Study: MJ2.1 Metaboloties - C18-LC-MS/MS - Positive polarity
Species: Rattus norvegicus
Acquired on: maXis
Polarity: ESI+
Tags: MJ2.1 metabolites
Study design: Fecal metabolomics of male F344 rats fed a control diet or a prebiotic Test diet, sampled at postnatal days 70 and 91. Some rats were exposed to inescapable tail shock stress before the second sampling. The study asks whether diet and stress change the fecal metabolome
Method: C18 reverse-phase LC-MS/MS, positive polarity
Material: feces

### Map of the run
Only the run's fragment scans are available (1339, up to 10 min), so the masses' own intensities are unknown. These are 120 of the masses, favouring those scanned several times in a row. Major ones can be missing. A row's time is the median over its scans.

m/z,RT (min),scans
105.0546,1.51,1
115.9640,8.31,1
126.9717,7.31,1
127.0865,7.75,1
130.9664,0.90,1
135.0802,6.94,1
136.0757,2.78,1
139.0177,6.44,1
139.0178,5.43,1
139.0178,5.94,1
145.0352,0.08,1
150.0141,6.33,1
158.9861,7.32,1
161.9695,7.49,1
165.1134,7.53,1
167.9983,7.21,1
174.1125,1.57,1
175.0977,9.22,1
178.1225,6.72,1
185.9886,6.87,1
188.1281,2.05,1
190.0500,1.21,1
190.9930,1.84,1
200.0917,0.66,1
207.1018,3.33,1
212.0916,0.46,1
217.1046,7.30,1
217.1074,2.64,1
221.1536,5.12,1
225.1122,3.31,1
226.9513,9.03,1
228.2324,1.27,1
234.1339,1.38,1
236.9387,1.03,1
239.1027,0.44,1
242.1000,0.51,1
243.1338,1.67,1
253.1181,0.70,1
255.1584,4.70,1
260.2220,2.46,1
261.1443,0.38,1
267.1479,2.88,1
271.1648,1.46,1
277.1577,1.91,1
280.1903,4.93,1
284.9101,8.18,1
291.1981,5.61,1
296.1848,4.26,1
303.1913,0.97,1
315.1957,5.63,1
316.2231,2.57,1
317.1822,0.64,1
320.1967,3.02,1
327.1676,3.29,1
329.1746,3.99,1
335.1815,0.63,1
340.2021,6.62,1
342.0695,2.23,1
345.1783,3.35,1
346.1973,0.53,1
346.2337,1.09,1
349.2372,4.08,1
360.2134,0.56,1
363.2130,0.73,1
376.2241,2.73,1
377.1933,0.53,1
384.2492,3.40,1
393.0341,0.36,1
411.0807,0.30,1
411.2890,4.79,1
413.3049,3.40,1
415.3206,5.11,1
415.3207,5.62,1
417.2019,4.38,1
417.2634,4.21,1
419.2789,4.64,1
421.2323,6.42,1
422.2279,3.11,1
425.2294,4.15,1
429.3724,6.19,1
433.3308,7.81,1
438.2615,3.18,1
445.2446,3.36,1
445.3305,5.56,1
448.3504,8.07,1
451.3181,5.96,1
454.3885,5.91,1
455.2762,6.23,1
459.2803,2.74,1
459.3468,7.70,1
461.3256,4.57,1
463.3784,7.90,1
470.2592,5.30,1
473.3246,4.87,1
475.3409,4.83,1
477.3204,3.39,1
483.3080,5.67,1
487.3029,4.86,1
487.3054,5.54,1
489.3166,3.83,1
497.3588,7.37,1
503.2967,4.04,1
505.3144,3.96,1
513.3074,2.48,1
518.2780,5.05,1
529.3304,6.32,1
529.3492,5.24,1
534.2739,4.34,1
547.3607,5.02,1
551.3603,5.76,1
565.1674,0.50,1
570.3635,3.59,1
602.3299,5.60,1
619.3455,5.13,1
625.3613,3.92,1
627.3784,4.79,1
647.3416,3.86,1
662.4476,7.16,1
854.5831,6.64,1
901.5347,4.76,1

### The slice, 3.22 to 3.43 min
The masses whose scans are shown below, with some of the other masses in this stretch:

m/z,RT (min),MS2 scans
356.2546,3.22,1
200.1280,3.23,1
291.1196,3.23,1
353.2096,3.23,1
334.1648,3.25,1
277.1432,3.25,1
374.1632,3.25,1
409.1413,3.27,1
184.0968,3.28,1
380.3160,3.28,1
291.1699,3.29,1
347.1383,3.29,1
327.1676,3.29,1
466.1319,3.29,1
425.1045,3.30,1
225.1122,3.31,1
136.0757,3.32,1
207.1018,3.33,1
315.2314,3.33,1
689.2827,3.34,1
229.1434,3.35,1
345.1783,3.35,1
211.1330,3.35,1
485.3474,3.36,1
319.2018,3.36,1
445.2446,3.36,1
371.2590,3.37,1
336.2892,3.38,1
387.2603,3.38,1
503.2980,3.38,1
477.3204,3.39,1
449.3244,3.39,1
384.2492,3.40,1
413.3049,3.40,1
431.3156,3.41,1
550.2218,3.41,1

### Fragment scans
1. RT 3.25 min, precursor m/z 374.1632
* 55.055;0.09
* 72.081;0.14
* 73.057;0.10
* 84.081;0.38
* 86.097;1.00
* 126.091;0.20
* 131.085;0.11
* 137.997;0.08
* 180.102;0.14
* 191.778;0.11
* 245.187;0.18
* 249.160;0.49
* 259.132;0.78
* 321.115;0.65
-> The ion is C17H28NO6S+. This scan alone may not settle the call.

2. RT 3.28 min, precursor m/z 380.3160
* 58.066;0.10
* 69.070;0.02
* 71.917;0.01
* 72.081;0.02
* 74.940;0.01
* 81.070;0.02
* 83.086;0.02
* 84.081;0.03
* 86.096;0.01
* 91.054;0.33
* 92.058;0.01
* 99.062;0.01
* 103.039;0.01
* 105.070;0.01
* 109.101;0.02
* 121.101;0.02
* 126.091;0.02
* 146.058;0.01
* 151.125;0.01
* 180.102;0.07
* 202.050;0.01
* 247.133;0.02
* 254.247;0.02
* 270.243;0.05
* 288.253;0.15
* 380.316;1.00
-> The ion is C23H42NO3+.

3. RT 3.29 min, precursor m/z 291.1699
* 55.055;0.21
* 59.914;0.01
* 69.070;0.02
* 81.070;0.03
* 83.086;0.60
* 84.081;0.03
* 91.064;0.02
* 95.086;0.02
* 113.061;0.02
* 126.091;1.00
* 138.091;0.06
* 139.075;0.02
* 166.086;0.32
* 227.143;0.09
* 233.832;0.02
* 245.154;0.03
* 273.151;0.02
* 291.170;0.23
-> Best ion formula, uncertain: C16H23N2O3+.

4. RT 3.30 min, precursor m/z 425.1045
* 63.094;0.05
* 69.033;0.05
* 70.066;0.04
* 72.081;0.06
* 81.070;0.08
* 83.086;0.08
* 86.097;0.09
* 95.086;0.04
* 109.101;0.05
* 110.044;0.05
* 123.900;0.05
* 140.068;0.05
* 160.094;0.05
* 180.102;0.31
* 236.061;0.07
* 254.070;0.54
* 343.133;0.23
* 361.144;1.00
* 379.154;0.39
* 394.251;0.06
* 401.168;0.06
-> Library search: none. No formula scored well. By mass alone: 86.097 C5H12N+, 83.086 C6H11+, 81.070 C6H9+, 72.081 C4H10N+.

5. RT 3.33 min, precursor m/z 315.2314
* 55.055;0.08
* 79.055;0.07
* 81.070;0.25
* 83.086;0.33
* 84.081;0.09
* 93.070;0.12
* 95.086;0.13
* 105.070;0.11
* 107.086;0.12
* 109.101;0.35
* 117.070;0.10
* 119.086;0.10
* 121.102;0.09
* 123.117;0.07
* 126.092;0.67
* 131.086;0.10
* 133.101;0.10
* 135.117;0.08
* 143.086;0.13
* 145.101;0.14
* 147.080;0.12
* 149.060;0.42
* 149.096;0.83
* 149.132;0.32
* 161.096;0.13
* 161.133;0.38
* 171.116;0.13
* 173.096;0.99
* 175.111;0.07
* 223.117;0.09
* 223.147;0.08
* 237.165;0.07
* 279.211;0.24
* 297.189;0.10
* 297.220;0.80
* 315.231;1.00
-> The ion is C21H31O2+.

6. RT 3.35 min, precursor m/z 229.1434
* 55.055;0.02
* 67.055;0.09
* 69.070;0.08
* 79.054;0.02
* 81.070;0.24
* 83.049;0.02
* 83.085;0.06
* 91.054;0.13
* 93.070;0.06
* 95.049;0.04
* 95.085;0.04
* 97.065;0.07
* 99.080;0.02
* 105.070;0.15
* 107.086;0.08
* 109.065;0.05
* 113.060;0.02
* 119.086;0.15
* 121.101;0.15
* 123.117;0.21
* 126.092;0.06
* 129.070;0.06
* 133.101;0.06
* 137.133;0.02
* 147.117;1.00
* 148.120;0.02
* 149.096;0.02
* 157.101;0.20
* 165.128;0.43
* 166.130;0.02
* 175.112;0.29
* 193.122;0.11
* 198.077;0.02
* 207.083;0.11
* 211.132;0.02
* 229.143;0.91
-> Level 3: C12H20O4 | [M+H]+ | FA 12:2;O2 or isomer.

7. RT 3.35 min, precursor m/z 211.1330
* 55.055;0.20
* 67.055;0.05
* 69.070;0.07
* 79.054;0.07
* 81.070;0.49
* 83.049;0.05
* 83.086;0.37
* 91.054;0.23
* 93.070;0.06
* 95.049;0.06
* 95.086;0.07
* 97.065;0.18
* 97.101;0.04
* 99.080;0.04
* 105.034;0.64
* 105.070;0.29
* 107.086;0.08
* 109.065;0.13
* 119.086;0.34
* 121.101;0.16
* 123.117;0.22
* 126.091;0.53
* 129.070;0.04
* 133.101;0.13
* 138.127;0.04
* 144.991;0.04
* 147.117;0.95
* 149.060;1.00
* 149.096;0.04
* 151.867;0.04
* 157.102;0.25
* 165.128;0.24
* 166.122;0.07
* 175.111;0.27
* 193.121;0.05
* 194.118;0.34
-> Elutes with scan 6, and the two masses fit one molecule, C12H20O4, as [M+H]+ there and [M+H-H2O]+ here. So this ion is probably C12H19O3+.

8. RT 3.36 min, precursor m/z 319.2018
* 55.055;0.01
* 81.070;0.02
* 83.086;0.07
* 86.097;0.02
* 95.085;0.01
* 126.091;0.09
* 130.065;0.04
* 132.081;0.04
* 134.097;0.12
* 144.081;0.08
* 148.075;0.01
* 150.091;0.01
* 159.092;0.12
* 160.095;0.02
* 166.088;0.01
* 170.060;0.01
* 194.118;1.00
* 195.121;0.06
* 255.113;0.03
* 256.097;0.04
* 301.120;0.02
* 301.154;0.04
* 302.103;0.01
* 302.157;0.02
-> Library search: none. Formula candidates: C18H27N2O3+, score 0.53. Top candidate: [M+H]+ of C18H26N2O3. By mass alone: 159.092 C10H11N2+, 144.081 C10H10N+, 134.097 C9H12N+, 126.091 C7H12NO+, 83.086 C6H11+.

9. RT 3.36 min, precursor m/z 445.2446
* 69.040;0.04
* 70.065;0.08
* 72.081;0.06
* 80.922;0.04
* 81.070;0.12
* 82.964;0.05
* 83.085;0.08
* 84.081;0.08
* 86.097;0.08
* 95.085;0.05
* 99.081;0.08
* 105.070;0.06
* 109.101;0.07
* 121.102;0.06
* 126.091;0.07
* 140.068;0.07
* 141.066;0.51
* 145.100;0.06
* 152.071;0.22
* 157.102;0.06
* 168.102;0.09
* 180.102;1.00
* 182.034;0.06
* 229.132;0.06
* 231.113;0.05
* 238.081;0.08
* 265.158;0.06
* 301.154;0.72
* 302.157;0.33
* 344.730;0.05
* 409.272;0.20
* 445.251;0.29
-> Best ion formula, uncertain: C23H33N4O5+.

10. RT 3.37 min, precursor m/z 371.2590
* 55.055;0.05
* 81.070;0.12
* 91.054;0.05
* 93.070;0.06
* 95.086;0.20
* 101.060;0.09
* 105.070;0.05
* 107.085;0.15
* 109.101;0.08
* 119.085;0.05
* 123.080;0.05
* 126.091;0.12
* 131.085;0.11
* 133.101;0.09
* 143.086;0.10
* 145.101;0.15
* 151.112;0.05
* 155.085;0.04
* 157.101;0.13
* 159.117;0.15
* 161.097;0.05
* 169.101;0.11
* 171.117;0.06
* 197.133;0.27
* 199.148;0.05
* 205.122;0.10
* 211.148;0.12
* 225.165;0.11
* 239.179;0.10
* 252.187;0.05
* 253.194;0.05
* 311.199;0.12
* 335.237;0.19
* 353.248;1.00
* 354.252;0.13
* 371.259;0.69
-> C24H35O3+; most likely C24H38O5 as [M+H-2H2O]+. No structure assigned.
Possible structures for C24H38O5 [M+H-2H2O]+ (probability): CC(CCC(=O)O)C1CCC2C3C(=CC(O)C12C)C1(C)CCC(O)CC1CC3O (0.12) | CC(CCC(=O)O)C1CCC2C3C(=O)C(O)C4CC(O)CCC4(C)C3CCC12C (0.10) | CC(CCC(=O)O)C1CCC2C3C(O)C=C4CC(O)CCC4(C)C3C(O)CC12C (0.03) | something else (0.75)

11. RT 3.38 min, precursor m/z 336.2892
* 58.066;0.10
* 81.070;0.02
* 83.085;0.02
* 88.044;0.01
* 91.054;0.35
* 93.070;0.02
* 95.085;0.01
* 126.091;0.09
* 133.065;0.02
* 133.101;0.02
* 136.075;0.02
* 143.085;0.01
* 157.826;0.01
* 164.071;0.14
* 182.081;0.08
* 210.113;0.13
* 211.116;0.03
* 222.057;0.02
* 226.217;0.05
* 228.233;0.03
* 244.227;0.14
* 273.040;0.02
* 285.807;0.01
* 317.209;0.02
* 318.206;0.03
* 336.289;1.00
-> C21H38NO2+; most likely C21H38NO2 as [M]+. No structure assigned. Likely class: Benzene and substituted derivatives.
Possible structures for C21H38NO2 [M]+ (probability): C[N+](C)(CCCCCCCCCCC(O)CO)Cc1ccccc1 (in silico) (0.19) | something else (0.81)

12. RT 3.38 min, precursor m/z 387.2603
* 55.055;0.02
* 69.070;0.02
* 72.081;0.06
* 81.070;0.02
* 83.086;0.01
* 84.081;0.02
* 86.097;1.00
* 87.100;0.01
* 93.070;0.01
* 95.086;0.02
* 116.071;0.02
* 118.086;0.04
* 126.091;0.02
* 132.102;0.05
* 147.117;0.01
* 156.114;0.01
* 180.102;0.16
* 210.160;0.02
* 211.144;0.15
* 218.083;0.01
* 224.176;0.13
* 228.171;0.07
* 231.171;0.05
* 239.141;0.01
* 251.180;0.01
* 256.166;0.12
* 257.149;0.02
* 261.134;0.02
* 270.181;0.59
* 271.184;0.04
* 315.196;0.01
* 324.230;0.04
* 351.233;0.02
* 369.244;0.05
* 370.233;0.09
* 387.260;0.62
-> C18H35N4O5+; most likely C18H34N4O5 as [M+H]+. No structure assigned. Likely class: Carboxylic acids and derivatives.

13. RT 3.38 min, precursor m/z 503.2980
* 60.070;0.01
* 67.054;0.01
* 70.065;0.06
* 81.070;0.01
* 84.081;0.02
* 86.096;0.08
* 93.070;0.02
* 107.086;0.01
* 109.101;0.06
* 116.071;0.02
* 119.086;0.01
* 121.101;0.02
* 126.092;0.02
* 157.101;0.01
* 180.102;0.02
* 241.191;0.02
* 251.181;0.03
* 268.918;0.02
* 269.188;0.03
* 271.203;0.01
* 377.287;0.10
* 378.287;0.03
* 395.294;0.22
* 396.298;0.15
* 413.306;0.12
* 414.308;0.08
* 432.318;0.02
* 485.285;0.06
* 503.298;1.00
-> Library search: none. No formula scored well. By mass alone: 116.071 C5H10NO2+, 109.101 C8H13+, 93.070 C7H9+, 86.096 C5H12N+, 70.065 C4H8N+. Commonly read as 86.096 (leucine or isoleucine immonium), 70.065 (proline immonium), though other structures fit.

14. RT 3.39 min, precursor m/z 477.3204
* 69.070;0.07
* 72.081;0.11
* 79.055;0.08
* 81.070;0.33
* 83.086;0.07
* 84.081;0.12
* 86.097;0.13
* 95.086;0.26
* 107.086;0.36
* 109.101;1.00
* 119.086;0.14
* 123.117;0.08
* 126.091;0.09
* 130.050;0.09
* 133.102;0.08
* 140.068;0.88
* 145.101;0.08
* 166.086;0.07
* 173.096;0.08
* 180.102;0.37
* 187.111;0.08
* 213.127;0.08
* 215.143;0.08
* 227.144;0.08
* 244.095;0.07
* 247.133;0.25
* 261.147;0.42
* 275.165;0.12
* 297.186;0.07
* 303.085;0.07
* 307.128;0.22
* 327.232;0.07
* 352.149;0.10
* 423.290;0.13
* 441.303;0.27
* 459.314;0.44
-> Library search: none. No formula scored well. Losses from the precursor: 3 H2O to 423.290. By mass alone: 119.086 C9H11+, 109.101 C8H13+, 107.086 C8H11+, 95.086 C7H11+, 81.070 C6H9+.

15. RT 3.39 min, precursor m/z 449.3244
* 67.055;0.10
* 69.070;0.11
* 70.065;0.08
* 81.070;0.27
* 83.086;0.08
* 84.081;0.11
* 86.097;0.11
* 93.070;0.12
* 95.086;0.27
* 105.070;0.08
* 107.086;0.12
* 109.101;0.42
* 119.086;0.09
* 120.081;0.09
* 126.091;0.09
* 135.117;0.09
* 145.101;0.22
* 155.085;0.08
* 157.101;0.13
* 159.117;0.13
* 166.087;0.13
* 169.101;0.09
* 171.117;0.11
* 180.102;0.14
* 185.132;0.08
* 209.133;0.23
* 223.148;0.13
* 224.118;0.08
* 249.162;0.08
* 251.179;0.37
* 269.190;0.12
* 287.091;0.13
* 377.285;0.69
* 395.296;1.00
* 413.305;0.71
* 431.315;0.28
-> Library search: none. No formula scored well. Losses from the precursor: H2O to 431.315. By mass alone: 157.101 C12H13+, 145.101 C11H13+, 109.101 C8H13+, 95.086 C7H11+, 81.070 C6H9+.

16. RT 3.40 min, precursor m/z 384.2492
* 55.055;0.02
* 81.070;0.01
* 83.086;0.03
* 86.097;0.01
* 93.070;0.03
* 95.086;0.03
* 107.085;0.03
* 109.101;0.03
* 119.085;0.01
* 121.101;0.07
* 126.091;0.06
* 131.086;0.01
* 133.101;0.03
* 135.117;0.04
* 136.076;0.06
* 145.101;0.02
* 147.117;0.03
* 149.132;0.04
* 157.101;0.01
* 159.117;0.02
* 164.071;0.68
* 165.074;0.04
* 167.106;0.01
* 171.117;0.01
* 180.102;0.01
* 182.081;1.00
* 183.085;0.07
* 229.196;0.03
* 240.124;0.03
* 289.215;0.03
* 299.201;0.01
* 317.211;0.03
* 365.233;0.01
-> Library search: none. Formula candidates: C19H34N3O5+, score 0.67. Top candidate: [M+H]+ of C19H33N3O5. By mass alone: 136.076 C8H10NO+, 126.091 C7H12NO+, 121.101 C9H13+.

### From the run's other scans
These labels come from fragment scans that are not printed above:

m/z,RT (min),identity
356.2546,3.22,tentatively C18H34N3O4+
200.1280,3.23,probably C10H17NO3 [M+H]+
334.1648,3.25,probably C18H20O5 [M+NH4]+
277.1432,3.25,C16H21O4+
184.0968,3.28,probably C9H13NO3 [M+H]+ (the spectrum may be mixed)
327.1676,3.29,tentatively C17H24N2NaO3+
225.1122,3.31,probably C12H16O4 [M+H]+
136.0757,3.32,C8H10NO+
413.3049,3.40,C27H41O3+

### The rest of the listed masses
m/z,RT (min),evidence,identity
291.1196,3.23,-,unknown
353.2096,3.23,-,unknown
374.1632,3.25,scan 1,probably C17H28NO6S+
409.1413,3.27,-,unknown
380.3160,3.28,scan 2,C23H42NO3+
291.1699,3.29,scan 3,tentatively C16H23N2O3+
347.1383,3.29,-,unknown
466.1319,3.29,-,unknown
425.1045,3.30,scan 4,unknown
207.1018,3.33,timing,probably [M+H-H2O]+ of the molecule that gives 225.1122 (C12H16O4)
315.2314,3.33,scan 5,C21H31O2+
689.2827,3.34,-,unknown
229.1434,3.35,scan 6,"tentatively FA 12:2;O2 or an isomer, C12H20O4 [M+H]+"
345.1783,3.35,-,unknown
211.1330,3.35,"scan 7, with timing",probably [M+H-H2O]+ of the molecule that gives 229.1434 (tentatively FA 12:2;O2 or an isomer)
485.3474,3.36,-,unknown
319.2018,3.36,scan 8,unknown
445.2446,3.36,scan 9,tentatively C23H33N4O5+
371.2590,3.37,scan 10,probably C24H38O5 [M+H-2H2O]+
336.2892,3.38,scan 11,probably C21H38NO2 [M]+
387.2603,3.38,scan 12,probably C18H34N4O5 [M+H]+
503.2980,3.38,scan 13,unknown
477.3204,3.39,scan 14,unknown
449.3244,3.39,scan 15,unknown
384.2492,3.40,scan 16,unknown
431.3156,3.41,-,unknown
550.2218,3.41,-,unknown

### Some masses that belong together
- At 3.31 min, 2 masses probably come from one molecule, C12H16O4: 225.1122 [M+H]+ and 207.1018 [M+H-H2O]+.
- At 3.35 min, 2 masses probably come from one molecule, tentatively FA 12:2;O2 or an isomer (C12H20O4): 229.1434 [M+H]+ and 211.1330 [M+H-H2O]+.